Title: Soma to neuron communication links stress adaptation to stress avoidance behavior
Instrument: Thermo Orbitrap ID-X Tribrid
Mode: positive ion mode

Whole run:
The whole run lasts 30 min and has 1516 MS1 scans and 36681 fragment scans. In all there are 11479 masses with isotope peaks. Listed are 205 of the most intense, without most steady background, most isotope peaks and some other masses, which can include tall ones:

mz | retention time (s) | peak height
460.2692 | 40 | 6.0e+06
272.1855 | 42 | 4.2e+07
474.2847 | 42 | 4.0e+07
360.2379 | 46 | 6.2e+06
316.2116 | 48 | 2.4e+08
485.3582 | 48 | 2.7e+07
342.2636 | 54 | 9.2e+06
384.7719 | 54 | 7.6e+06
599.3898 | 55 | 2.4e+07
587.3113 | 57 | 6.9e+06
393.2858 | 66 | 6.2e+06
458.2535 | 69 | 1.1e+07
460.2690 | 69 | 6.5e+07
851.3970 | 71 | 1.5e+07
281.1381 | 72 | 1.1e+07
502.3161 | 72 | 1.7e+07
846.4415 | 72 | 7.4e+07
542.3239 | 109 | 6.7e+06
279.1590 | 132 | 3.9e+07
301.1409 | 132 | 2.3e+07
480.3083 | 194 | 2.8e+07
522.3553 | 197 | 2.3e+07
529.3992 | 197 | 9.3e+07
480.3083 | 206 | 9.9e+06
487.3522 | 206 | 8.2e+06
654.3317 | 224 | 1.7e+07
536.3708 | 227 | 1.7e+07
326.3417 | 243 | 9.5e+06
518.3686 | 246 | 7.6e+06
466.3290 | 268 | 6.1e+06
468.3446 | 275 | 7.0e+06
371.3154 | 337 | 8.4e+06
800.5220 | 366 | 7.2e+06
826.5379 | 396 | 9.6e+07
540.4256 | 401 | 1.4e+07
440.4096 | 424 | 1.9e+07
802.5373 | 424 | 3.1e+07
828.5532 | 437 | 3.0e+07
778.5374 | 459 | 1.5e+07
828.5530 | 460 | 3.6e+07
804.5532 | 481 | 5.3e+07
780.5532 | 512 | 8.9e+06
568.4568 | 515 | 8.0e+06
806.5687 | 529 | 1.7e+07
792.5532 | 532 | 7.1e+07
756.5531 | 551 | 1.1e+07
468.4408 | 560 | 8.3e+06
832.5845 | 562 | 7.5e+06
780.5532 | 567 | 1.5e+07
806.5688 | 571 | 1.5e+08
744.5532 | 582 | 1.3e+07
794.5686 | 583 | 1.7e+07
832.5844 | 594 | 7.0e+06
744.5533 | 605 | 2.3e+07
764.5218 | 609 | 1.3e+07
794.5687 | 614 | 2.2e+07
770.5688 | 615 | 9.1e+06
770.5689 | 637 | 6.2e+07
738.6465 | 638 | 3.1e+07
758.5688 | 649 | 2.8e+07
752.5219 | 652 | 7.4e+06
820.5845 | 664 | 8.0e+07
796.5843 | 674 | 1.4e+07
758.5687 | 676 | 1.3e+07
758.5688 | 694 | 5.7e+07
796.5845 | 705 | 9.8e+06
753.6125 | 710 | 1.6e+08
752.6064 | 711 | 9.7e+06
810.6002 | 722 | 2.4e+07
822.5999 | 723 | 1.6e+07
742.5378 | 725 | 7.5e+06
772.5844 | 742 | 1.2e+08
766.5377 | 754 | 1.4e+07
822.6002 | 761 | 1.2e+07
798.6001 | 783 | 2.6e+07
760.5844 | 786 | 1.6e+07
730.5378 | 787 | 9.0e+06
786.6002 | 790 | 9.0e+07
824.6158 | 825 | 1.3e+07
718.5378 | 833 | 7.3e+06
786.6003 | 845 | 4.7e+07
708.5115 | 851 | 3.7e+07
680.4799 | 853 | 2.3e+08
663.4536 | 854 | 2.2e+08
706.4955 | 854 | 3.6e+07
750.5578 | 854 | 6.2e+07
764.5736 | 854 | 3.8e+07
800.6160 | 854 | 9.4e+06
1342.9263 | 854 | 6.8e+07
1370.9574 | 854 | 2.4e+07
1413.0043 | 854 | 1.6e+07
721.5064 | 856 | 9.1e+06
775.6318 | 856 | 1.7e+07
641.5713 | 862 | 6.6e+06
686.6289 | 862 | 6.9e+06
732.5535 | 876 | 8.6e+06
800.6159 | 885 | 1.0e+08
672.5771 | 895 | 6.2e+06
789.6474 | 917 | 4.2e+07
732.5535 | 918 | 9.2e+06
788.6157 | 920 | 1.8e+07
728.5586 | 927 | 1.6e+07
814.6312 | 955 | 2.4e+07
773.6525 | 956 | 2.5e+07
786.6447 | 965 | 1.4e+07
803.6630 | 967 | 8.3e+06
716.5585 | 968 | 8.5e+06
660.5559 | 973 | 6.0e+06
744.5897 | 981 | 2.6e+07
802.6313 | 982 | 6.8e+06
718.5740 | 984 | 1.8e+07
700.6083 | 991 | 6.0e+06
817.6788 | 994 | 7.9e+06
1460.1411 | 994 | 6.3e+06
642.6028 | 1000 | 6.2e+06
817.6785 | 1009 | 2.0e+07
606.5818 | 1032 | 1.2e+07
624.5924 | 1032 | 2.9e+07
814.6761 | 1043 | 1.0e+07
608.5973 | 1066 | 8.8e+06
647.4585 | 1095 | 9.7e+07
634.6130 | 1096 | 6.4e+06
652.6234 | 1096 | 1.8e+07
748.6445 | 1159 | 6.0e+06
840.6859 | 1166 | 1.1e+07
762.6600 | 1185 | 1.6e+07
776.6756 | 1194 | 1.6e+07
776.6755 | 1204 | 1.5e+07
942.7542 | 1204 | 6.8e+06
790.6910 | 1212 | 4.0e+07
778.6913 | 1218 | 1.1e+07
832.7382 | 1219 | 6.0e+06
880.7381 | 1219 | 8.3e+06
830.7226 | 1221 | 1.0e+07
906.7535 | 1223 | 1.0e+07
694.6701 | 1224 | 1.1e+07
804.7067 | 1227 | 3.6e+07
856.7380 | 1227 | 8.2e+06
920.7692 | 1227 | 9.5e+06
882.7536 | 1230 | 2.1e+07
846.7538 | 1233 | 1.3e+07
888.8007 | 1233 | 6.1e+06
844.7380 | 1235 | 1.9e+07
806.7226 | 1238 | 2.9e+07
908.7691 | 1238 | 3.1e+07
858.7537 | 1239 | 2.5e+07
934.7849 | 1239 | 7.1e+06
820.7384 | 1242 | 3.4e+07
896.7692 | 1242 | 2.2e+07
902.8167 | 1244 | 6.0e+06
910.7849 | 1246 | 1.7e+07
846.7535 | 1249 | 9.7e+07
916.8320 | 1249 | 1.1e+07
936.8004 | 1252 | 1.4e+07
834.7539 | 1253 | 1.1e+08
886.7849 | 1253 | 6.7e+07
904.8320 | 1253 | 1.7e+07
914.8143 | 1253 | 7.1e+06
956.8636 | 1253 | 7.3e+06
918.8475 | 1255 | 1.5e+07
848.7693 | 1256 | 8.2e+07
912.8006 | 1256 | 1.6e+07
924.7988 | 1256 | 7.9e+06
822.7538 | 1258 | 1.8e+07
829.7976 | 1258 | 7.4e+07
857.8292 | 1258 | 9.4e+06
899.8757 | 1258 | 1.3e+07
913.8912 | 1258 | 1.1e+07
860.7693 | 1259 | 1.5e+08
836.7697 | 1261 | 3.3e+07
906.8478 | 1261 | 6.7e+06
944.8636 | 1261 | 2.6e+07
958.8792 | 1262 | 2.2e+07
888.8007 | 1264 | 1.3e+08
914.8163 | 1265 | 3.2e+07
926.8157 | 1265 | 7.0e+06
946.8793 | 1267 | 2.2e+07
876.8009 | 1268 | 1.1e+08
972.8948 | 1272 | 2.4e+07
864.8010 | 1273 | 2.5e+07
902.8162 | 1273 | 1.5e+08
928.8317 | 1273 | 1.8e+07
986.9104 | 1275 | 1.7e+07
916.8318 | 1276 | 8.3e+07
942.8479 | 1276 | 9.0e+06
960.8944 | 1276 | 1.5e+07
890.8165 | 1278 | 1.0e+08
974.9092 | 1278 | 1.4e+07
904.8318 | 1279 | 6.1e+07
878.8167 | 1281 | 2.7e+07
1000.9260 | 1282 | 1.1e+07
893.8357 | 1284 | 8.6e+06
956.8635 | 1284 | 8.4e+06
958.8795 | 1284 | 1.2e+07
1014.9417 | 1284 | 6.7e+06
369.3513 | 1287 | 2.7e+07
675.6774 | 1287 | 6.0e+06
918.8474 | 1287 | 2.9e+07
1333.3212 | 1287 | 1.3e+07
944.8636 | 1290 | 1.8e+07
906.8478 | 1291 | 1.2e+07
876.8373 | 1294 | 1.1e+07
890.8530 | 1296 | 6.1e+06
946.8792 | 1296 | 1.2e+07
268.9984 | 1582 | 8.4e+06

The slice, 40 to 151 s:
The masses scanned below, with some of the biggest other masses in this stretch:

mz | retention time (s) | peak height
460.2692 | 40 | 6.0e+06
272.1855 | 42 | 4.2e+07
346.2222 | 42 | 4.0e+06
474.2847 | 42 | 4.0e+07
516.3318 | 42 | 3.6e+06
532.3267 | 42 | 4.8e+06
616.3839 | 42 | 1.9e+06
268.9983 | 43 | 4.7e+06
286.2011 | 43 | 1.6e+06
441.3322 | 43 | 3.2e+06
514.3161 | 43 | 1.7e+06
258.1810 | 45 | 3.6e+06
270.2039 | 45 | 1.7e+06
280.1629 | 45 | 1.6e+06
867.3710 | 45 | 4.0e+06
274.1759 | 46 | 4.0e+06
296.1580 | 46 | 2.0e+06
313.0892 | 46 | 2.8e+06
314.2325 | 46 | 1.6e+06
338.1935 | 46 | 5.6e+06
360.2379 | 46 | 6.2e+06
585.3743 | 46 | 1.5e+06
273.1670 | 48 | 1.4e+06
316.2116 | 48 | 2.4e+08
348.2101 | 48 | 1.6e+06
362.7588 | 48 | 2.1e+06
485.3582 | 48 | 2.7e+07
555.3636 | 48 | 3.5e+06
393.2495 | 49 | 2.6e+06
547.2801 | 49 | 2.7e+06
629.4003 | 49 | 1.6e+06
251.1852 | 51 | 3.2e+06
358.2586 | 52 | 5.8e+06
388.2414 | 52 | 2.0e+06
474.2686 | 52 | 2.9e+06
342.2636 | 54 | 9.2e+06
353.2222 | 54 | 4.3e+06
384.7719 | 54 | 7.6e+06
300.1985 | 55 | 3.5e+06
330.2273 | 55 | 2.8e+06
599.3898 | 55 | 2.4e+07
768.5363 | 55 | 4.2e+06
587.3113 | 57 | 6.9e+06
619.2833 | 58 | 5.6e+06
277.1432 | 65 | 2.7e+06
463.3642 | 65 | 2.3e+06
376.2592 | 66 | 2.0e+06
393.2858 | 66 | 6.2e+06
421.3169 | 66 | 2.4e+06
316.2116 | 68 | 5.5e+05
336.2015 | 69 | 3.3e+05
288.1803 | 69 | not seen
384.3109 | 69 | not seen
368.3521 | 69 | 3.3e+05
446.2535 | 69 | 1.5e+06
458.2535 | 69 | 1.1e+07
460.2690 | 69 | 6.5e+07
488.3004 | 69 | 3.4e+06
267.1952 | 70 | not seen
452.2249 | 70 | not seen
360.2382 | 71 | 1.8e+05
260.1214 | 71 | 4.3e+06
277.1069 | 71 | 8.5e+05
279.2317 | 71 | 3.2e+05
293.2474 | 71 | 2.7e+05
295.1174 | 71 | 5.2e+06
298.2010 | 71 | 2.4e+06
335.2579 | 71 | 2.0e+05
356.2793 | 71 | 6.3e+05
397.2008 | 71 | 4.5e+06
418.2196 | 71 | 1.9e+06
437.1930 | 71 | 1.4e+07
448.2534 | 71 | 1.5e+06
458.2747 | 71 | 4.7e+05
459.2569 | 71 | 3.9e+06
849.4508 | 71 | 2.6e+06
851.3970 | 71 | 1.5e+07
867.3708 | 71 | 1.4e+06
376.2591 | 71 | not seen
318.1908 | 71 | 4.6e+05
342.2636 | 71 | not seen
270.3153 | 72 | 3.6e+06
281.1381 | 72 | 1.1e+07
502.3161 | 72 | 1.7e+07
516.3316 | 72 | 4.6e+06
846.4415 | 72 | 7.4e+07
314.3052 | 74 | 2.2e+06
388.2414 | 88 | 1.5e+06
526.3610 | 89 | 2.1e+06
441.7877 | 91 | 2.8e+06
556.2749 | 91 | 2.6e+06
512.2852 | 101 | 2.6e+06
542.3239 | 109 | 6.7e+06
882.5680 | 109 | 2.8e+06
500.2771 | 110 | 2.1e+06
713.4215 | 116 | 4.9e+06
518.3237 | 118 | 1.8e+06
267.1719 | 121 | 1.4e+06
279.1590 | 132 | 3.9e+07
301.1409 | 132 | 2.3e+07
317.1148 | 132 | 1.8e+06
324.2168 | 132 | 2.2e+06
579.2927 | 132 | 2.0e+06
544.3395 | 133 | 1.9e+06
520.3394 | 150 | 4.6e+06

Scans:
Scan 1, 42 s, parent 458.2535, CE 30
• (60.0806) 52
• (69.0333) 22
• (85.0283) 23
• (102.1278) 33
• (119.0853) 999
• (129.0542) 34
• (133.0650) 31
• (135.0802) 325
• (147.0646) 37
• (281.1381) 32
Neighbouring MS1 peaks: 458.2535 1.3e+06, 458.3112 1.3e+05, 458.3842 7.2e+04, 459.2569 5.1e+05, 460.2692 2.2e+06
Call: Candidate ion formulas, none certain: C26H36NO6+ 0.88. If C26H36NO6+: assigned product ions: 135.0802 C9H11O+, 119.0853 C9H11+, 60.0806 C3H10N+. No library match.

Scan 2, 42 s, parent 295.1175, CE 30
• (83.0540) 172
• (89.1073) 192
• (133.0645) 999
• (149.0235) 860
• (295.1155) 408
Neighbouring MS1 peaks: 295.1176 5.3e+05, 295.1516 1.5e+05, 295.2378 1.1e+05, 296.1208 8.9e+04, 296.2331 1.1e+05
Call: Ion formula probably C15H19O6+.
Peak formulas, by exact mass:
  133.0645 C9H9O+ (C6H10O5 lost)
  149.0235 C8H5O3+ (C7H14O3 lost)
  295.1155 C15H19O6+ (precursor)

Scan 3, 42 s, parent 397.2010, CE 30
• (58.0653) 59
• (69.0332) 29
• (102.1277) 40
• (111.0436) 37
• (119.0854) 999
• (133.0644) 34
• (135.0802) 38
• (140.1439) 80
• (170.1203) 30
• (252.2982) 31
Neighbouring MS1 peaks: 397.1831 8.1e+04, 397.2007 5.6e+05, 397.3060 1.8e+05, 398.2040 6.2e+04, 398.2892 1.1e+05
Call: Ion formula C24H29O5+; adduct and structure open.
Ranked candidates for C24H30O6 [M+H-H2O]+:
  Dimethyldibenzylidene sorbitol, Cc1ccc(C2OC3COC(c4ccc(C)c(C)c4)OC3C(C(O)CO)O2)cc1C (0.21)
  Cc1ccc(C)c(C2OC3COC(c4cc(C)ccc4C)OC3C(C(O)CO)O2)c1 (0.07)
  something else (0.72)
Peak formulas, by exact mass:
  119.0854 C9H11+

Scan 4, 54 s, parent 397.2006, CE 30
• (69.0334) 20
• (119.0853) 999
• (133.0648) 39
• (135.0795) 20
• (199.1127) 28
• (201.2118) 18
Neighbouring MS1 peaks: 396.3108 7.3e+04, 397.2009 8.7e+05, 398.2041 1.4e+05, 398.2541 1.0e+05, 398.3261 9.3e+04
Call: Ion formula C24H29O5+; adduct and structure open.
Ranked candidates for C24H30O6 [M+H-H2O]+:
  Dimethyldibenzylidene sorbitol, Cc1ccc(C2OC3COC(c4ccc(C)c(C)c4)OC3C(C(O)CO)O2)cc1C (0.21)
  Cc1ccc(C)c(C2OC3COC(c4cc(C)ccc4C)OC3C(C(O)CO)O2)c1 (0.07)
  something else (0.72)
Peak formulas, by exact mass:
  119.0853 C9H11+

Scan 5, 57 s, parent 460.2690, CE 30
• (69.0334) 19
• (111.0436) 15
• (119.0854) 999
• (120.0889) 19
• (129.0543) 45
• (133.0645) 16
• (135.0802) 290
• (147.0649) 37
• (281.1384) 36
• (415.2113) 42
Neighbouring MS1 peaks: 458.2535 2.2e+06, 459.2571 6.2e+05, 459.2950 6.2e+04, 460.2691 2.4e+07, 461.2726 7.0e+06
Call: Level 4: C26H38NO6+.
Peak formulas, by exact mass:
  119.0854 C9H11+
  129.0543 C6H9O3+
  135.0802 C9H11O+
  415.2113 C24H31O6+ (C2H7N lost)

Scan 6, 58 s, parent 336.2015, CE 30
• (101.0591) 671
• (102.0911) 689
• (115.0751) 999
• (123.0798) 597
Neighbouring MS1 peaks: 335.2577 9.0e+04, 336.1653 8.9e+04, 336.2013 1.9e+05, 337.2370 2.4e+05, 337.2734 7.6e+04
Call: Ion formula C15H30NO7+; adduct and structure open. Another ion of the same compound would help confirm this.
Peak formulas, by exact mass:
  101.0591 C5H9O2+
  102.0911 C5H12NO+
  115.0751 C6H11O2+
  123.0798 C8H11O+

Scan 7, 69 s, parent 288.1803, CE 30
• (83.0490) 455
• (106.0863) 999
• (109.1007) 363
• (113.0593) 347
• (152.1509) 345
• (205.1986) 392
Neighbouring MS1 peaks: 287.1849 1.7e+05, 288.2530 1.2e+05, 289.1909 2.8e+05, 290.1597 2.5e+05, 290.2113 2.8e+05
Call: Ion formula probably C14H26NO5+. This scan alone may not settle the call.
Peak formulas, by exact mass:
  83.0490 C5H7O+
  106.0863 C4H12NO2+ (C10H14O3 lost)
  109.1007 C8H13+ (C6H13NO5 lost)
  113.0593 C6H9O2+ (C8H17NO3 lost)

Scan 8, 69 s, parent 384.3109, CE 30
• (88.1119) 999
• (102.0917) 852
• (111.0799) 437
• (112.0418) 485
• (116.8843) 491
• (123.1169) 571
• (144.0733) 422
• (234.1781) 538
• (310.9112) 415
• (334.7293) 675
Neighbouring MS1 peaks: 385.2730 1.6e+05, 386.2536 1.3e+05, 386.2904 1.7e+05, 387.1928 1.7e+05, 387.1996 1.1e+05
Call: Ion formula probably C22H42NO4+.

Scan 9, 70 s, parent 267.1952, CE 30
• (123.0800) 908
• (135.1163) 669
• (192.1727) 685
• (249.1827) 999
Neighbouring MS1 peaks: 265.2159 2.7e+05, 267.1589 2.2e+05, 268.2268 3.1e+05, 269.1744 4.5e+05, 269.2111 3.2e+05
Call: Ion formula probably C16H27O3+. This scan alone may not settle the call.

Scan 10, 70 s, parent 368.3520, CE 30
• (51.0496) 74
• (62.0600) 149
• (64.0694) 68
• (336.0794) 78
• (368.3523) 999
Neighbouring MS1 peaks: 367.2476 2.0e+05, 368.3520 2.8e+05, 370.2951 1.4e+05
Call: Ion formula probably C23H46NO2+. This scan alone may not settle the call.

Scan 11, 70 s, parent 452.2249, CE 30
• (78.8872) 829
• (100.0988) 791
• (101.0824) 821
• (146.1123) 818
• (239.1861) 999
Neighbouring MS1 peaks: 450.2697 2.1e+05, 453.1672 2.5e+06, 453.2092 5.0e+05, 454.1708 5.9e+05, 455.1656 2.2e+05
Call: Ion formula probably C21H35NNaO8+. This scan alone may not settle the call. Much of the strong signal is not assigned to this ion.

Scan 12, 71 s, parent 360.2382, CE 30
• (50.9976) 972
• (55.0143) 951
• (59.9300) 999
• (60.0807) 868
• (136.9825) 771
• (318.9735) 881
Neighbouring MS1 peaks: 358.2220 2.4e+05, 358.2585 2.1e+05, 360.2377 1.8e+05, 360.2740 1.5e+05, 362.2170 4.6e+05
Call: Ion formula probably C18H34NO6+. This scan alone may not settle the call. Much of the strong signal is not assigned to this ion.

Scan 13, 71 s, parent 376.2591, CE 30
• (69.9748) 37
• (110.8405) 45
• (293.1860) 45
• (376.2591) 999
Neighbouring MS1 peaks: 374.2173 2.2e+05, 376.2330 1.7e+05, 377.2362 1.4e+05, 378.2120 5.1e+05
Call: Ion formula probably C21H34N3O3+. Another ion of the same compound would help confirm this.

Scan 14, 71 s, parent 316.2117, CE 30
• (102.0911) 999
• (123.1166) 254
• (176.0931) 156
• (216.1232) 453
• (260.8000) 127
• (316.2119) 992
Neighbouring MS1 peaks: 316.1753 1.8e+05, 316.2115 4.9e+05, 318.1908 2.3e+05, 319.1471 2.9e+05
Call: [M+H]+ of C16H29NO5; best candidate, uncertain: COC(=O)CCC(=O)OCCN1C(C)(C)CC(O)CC1(C)C.
Ranked candidates for C16H29NO5 [M+H]+:
  COC(=O)CCC(=O)OCCN1C(C)(C)CC(O)CC1(C)C (0.52)
  C=C(CC(=O)OC)OOCCN1C(C)(C)CC(O)CC1(C)C (0.11)
  something else (0.37)
Peak formulas, by exact mass:
  102.0911 C5H12NO+
  123.1166 C9H15+ (C7H15NO5 lost)
  216.1232 C10H18NO4+ (C6H12O lost)
  316.2119 C16H30NO5+ (precursor)

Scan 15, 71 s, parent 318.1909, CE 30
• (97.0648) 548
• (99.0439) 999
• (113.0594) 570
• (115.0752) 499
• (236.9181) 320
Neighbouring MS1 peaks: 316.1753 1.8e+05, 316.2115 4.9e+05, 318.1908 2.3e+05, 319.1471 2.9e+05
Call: Ion formula probably C15H28NO6+.
Peak formulas, by exact mass:
  97.0648 C6H9O+
  99.0439 C5H7O2+
  113.0594 C6H9O2+
  115.0752 C6H11O2+

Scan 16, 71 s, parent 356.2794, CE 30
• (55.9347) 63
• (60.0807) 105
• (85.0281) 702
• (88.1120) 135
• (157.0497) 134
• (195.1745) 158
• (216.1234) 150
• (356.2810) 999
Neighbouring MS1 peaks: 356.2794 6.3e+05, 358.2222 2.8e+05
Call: Ion formula C20H38NO4+; adduct and structure open. Class: Fatty Acyls.
Peak formulas, by exact mass:
  60.0807 C3H10N+
  85.0281 C4H5O2+
  88.1120 C5H14N+
  157.0497 C7H9O4+ (C13H29N lost)
  195.1745 C13H23O+ (C7H15NO3 lost)
  216.1234 C10H18NO4+ (C10H20 lost)
  356.2810 C20H38NO4+ (precursor)

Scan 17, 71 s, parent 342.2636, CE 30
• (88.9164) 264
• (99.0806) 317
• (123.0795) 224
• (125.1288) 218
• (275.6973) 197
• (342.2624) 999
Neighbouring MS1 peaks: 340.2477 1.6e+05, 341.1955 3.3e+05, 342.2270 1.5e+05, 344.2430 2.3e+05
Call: Ion formula probably C19H36NO4+. This scan alone may not settle the call.

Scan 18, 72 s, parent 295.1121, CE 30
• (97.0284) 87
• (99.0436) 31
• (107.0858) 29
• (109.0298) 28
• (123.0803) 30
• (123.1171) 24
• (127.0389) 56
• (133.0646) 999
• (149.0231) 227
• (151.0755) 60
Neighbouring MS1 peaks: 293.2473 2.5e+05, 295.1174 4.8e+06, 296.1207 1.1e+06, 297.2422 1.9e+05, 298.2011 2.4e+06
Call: Small ions: 151.0755 C9H11O2+, 127.0389 C6H7O3+, 97.0284 C5H5O2+. No formula scored well. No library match. The spectrum may be mixed.

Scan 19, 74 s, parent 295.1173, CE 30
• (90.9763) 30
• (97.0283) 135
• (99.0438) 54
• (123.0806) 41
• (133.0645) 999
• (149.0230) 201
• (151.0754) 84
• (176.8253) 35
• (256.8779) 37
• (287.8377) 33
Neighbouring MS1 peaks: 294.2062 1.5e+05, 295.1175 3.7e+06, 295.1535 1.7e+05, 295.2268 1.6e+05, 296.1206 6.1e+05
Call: Ion formula C15H19O6+; adduct and structure open.
Peak formulas, by exact mass:
  97.0283 C5H5O2+ (C10H14O4 lost)
  99.0438 C5H7O2+ (C10H12O4 lost)
  123.0806 C8H11O+ (C7H8O5 lost)
  133.0645 C9H9O+ (C6H10O5 lost)
  149.0230 C8H5O3+ (C7H14O3 lost)
  151.0754 C9H11O2+ (C6H8O4 lost)

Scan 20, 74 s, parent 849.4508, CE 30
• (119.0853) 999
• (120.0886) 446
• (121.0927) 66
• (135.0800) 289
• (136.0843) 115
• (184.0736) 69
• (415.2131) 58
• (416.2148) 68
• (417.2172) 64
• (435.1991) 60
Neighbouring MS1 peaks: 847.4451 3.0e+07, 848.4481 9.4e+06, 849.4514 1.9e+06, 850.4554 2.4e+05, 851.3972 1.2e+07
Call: Small ions: 135.0800 C9H11O+, 119.0853 C9H11+. No formula scored well. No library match.

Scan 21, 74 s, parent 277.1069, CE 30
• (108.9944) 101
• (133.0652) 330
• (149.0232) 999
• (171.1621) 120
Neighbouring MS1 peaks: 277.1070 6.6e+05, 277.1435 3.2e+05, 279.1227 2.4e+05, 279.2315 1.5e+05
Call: Ion formula C15H17O5+; adduct and structure open.
Peak formulas, by exact mass:
  133.0652 C9H9O+ (C6H8O4 lost)
  149.0232 C8H5O3+ (C7H12O2 lost)

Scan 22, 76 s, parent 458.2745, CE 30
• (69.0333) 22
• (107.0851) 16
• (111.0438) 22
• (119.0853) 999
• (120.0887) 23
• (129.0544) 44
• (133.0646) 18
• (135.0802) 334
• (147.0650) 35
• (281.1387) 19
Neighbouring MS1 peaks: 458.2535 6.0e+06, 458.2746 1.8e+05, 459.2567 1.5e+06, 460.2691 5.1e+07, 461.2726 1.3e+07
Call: Candidate ion formulas, none certain: C23H40NO8+ 0.88. The first would be C23H36O8 as [M+NH4]+. If C23H40NO8+: fragments: 135.0802 C9H11O+, 129.0544 C6H9O3+, 119.0853 C9H11+. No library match. The spectrum may be mixed.

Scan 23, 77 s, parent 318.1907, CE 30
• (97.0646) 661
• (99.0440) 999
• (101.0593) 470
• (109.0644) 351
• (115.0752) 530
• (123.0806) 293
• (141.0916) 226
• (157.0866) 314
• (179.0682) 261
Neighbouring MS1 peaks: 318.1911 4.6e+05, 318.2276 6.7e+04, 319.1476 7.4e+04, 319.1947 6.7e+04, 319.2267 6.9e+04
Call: C15H28NO6+; most likely C15H24O6 as [M+NH4]+. No structure assigned.
Peak formulas, by exact mass:
  97.0646 C6H9O+
  99.0440 C5H7O2+
  101.0593 C5H9O2+
  109.0644 C7H9O+
  115.0752 C6H11O2+
  123.0806 C8H11O+ (C7H17NO5 lost)
  141.0916 C8H13O2+ (C7H15NO4 lost)
  157.0866 C8H13O3+ (C7H15NO3 lost)

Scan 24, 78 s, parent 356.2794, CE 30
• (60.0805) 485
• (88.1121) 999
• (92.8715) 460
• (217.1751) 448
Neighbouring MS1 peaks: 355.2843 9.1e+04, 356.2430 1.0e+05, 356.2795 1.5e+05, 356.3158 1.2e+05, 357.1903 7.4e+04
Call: Ion formula probably C20H38NO4+. The spectrum may be mixed.
Peak formulas, by exact mass:
  60.0805 C3H10N+
  88.1121 C5H14N+

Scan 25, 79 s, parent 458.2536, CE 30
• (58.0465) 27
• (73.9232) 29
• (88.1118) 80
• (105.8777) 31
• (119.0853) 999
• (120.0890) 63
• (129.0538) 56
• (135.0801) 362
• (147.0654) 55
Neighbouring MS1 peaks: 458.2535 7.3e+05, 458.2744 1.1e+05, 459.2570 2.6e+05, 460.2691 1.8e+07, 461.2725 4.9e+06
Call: Candidate ion formulas, none certain: C26H36NO6+ 0.79. The first would be C26H35NO6 as [M+H]+. If C26H36NO6+: assigned ions: 147.0654 C6H11O4+, 135.0801 C9H11O+, 129.0538 C6H9O3+, 119.0853 C9H11+, 88.1118 C5H14N+. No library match.

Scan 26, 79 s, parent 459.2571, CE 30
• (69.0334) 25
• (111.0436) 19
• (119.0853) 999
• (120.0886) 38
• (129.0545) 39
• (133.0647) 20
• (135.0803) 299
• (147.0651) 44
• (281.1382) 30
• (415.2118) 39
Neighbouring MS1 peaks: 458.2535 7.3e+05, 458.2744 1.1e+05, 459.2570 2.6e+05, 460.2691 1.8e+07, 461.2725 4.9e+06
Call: Small ions: 135.0803 C9H11O+, 119.0853 C9H11+. No formula scored well. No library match.

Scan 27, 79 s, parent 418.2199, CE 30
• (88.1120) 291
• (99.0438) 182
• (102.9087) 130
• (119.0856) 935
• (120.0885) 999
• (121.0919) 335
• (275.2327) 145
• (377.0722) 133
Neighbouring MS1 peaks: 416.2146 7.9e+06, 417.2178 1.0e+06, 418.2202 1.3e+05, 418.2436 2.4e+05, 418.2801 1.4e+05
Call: Small ions: 119.0856 C9H11+, 99.0438 C5H7O2+, 88.1120 C5H14N+. No formula scored well. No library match. The spectrum may be mixed.

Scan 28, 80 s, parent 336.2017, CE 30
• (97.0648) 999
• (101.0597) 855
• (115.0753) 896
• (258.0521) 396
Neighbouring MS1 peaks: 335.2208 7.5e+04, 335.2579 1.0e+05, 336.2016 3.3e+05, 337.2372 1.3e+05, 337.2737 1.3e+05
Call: Ion formula probably C15H30NO7+.
Peak formulas, by exact mass:
  97.0648 C6H9O+
  101.0597 C5H9O2+
  115.0753 C6H11O2+

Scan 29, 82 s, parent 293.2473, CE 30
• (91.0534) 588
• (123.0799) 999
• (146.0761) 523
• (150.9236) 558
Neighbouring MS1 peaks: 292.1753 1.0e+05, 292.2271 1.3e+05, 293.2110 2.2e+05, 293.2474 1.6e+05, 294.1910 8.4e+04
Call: Ion formula C19H33O2+; adduct and structure open.
Ranked candidates for C19H32O2 [M+H]+:
  11-(3,4-dimethylphenoxy)undecan-1-ol, Cc1ccc(OCCCCCCCCCCCO)cc1C (0.14)
  something else (0.86)
Peak formulas, by exact mass:
  91.0534 C7H7+
  123.0799 C8H11O+ (C11H22O lost)

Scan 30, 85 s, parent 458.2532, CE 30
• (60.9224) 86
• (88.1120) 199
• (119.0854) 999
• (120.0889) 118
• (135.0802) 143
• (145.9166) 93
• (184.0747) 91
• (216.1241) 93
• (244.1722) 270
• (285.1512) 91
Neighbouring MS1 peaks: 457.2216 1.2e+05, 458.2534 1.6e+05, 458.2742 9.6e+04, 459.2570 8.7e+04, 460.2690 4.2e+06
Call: Small ions: 135.0802 C9H11O+, 119.0854 C9H11+, 88.1120 C5H14N+. No formula scored well. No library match. The spectrum may be mixed.

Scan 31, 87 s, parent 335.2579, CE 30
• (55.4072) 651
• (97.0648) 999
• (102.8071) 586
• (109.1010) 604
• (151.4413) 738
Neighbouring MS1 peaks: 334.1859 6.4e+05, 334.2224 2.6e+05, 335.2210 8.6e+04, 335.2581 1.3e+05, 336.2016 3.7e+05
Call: Ion formula probably C21H35O3+. This scan alone may not settle the call. The spectrum may be mixed.

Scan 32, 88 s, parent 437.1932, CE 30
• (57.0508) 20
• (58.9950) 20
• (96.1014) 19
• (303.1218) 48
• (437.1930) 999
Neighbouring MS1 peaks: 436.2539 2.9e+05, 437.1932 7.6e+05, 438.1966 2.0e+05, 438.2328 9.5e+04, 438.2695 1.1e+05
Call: Ion formula probably C24H30NaO6+. This scan alone may not settle the call.

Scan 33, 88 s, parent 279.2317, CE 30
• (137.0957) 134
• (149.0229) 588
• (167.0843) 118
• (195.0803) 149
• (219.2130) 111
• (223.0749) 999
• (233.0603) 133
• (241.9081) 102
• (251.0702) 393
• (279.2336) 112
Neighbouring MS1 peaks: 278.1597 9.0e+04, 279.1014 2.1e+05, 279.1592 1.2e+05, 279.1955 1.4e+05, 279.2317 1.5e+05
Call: Ion formula C18H31O2+; adduct and structure open. This scan alone may not settle the call. Much of the strong signal is not assigned to this ion. The spectrum may be mixed.

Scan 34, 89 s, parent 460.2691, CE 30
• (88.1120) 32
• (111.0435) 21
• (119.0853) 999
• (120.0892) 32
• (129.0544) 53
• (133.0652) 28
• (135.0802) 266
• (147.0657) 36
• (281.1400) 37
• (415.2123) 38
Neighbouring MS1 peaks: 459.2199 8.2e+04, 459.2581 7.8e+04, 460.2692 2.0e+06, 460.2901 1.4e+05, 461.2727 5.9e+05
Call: Candidate ion formulas, none certain: C26H38NO6+ 0.78. If C26H38NO6+: peaks explained: 135.0802 C9H11O+, 129.0544 C6H9O3+, 119.0853 C9H11+. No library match.

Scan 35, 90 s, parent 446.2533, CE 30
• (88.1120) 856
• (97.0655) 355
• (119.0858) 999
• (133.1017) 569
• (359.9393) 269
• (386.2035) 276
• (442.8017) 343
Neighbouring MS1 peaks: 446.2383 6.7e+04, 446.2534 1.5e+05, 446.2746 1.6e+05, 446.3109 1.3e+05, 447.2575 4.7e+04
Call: Ion formula probably C25H36NO6+. Another ion of the same compound would help confirm this. The spectrum may be mixed.
Peak formulas, by exact mass:
  88.1120 C5H14N+
  97.0655 C6H9O+
  119.0858 C9H11+
  133.1017 C10H13+

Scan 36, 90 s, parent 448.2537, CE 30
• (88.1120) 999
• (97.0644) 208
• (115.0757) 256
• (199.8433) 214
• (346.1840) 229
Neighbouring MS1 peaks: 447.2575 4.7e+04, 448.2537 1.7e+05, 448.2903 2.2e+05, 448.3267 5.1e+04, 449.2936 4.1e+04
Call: Ion formula probably C21H38NO9+. Another ion of the same compound would help confirm this. The spectrum may be mixed.
Peak formulas, by exact mass:
  88.1120 C5H14N+
  97.0644 C6H9O+
  115.0757 C6H11O2+

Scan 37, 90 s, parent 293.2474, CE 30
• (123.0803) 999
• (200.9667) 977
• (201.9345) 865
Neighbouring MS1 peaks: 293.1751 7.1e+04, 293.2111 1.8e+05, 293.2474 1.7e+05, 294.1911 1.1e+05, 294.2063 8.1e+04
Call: Ion formula probably C19H33O2+. This scan alone may not settle the call. The spectrum may be mixed.

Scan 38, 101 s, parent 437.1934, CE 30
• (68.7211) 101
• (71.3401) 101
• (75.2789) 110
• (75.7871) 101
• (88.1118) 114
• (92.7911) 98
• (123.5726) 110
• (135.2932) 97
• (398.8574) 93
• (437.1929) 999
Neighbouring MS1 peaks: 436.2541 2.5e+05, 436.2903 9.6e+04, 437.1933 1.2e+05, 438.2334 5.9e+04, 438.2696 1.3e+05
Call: Ion formula C24H30NaO6+; adduct and structure open. Another ion of the same compound would help confirm this. The spectrum may be mixed.

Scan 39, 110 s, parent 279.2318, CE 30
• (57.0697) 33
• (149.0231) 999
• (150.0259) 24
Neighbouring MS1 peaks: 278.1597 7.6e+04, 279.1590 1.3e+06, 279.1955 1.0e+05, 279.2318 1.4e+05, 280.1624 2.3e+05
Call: Ion formula C18H31O2+; adduct and structure open. This scan alone may not settle the call. Much of the strong signal is not assigned to this ion. The spectrum may be mixed.

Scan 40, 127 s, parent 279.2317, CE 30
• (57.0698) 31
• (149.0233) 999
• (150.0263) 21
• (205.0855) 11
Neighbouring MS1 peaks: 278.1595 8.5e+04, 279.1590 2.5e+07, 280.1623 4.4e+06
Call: Ion formula C18H31O2+; adduct and structure open. Another ion of the same compound would help confirm this. Much of the strong signal is not assigned to this ion. The spectrum may be mixed.

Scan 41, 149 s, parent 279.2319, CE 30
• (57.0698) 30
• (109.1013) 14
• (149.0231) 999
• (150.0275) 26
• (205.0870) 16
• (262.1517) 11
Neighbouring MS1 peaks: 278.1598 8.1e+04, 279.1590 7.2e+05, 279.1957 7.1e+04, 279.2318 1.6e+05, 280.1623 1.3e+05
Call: Ion formula probably C18H31O2+. This scan alone may not settle the call. Much of the strong signal is not assigned to this ion. The spectrum may be mixed.

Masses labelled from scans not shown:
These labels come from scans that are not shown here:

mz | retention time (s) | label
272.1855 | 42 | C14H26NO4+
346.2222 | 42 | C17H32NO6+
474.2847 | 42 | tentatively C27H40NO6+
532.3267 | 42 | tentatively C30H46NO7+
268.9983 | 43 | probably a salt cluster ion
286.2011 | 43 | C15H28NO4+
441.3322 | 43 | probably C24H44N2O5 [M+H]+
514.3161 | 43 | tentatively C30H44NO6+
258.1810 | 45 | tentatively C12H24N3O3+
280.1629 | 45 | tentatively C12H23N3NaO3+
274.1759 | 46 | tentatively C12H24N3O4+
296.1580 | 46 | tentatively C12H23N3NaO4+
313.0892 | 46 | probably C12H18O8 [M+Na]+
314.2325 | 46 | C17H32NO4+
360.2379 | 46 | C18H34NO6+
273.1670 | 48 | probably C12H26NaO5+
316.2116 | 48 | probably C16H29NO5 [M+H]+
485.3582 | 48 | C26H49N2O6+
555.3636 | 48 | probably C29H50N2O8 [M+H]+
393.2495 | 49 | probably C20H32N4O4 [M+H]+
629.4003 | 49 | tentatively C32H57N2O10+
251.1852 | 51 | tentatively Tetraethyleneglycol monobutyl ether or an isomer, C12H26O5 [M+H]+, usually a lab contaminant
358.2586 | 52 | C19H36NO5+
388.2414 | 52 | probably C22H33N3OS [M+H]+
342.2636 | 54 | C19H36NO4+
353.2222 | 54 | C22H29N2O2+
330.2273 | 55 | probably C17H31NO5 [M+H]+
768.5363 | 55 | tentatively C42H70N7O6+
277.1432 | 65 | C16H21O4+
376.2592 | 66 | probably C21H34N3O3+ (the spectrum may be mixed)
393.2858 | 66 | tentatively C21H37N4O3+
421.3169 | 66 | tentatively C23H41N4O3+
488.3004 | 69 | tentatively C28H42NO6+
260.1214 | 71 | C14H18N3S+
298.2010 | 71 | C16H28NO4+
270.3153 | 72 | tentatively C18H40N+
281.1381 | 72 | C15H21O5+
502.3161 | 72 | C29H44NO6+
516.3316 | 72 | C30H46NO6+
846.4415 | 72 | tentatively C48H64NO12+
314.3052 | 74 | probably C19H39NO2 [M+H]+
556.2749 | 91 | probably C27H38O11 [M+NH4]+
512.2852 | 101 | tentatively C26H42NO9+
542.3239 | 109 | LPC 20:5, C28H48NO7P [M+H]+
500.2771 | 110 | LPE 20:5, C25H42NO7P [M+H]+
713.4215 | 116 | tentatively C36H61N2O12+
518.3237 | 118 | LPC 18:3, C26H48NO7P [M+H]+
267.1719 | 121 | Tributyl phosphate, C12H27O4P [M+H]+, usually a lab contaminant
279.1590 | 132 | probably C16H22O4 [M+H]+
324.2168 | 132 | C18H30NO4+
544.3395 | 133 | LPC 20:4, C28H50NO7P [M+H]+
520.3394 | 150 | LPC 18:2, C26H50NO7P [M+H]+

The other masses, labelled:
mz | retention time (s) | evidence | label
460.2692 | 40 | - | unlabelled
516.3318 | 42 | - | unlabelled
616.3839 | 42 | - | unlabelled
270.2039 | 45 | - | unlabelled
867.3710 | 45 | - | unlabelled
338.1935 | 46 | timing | probably [M+Na]+ of the molecule that gives 316.2116 (C16H29NO5)
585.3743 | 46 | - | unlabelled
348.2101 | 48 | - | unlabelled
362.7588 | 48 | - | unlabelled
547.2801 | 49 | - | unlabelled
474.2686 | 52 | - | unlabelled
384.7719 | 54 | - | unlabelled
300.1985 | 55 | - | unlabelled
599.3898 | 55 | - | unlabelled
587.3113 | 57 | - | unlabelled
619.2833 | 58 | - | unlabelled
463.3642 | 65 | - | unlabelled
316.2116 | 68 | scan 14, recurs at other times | tentatively COC(=O)CCC(=O)OCCN1C(C)(C)CC(O)CC1(C)C, C16H29NO5 [M+H]+, usually a lab contaminant (perhaps background, or a peak's tail)
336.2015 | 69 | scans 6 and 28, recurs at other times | probably C15H30NO7+ (perhaps background, or a peak's tail)
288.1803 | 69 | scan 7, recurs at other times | tentatively C14H26NO5+ (not in the survey scan, so doubtful) (perhaps background, or a peak's tail)
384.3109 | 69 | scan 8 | tentatively C22H42NO4+ (not in the survey scan, so doubtful)
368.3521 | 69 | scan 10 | tentatively C23H46NO2+
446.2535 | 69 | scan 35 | tentatively C25H36NO6+ (the spectrum may be mixed)
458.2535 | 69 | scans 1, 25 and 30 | unlabelled
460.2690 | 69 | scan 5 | C26H38NO6+
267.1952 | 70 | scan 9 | tentatively C16H27O3+ (not in the survey scan, so doubtful)
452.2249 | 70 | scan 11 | tentatively C21H35NNaO8+ (the spectrum may be mixed) (not in the survey scan, so doubtful)
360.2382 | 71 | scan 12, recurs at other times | tentatively C18H34NO6+ (the spectrum may be mixed) (perhaps background, or a peak's tail)
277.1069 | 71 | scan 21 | C15H17O5+
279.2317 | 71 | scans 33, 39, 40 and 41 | probably C18H31O2+ (the spectrum may be mixed)
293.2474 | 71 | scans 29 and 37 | C19H33O2+
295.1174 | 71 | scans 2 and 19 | tentatively C15H19O6+
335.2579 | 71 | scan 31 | tentatively C21H35O3+ (the spectrum may be mixed)
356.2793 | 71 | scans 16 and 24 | C20H38NO4+
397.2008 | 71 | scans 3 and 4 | C24H29O5+
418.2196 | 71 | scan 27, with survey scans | probably an isotope peak of 415.2113
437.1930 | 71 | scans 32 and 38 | tentatively C24H30NaO6+, which with 851.3970 and 867.3708 fits [M+Na]+ of C24H30O6
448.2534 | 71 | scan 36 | tentatively C21H38NO9+ (the spectrum may be mixed)
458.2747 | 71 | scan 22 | unlabelled
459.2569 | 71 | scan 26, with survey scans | probably an isotope peak of 458.2535
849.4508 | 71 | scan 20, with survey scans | probably an isotope peak of 846.4415
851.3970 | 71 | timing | probably [2M+Na]+ of the molecule that gives 437.1930 (tentatively C24H30O6)
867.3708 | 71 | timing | probably [2M+K]+ of the molecule that gives 437.1930 (tentatively C24H30O6)
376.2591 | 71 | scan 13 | tentatively C21H34N3O3+ (not in the survey scan, so doubtful)
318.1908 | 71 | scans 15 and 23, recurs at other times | probably C15H24O6 [M+NH4]+ (perhaps background, or a peak's tail)
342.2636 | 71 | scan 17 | tentatively C19H36NO4+ (not in the survey scan, so doubtful)
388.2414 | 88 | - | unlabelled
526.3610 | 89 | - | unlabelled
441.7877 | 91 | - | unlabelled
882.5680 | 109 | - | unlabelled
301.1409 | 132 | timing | probably [M+Na]+ of the molecule that gives 279.1590 (C16H22O4)
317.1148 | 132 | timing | probably [M+K]+ of the molecule that gives 279.1590 (C16H22O4)
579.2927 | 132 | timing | probably [2M+Na]+ of the molecule that gives 279.1590 (C16H22O4)

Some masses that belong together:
- At 48 s, 2 masses probably come from one molecule, C16H29NO5: 316.2116 [M+H]+ and 338.1935 [M+Na]+.
- At 71 s, 3 masses probably come from one molecule, C24H30O6: 437.1930 [M+Na]+, 851.3970 [2M+Na]+ and 867.3708 [2M+K]+.
- At 132 s, 4 masses probably come from one molecule, C16H22O4: 279.1590 [M+H]+, 301.1409 [M+Na]+, 317.1148 [M+K]+ and 579.2927 [2M+Na]+.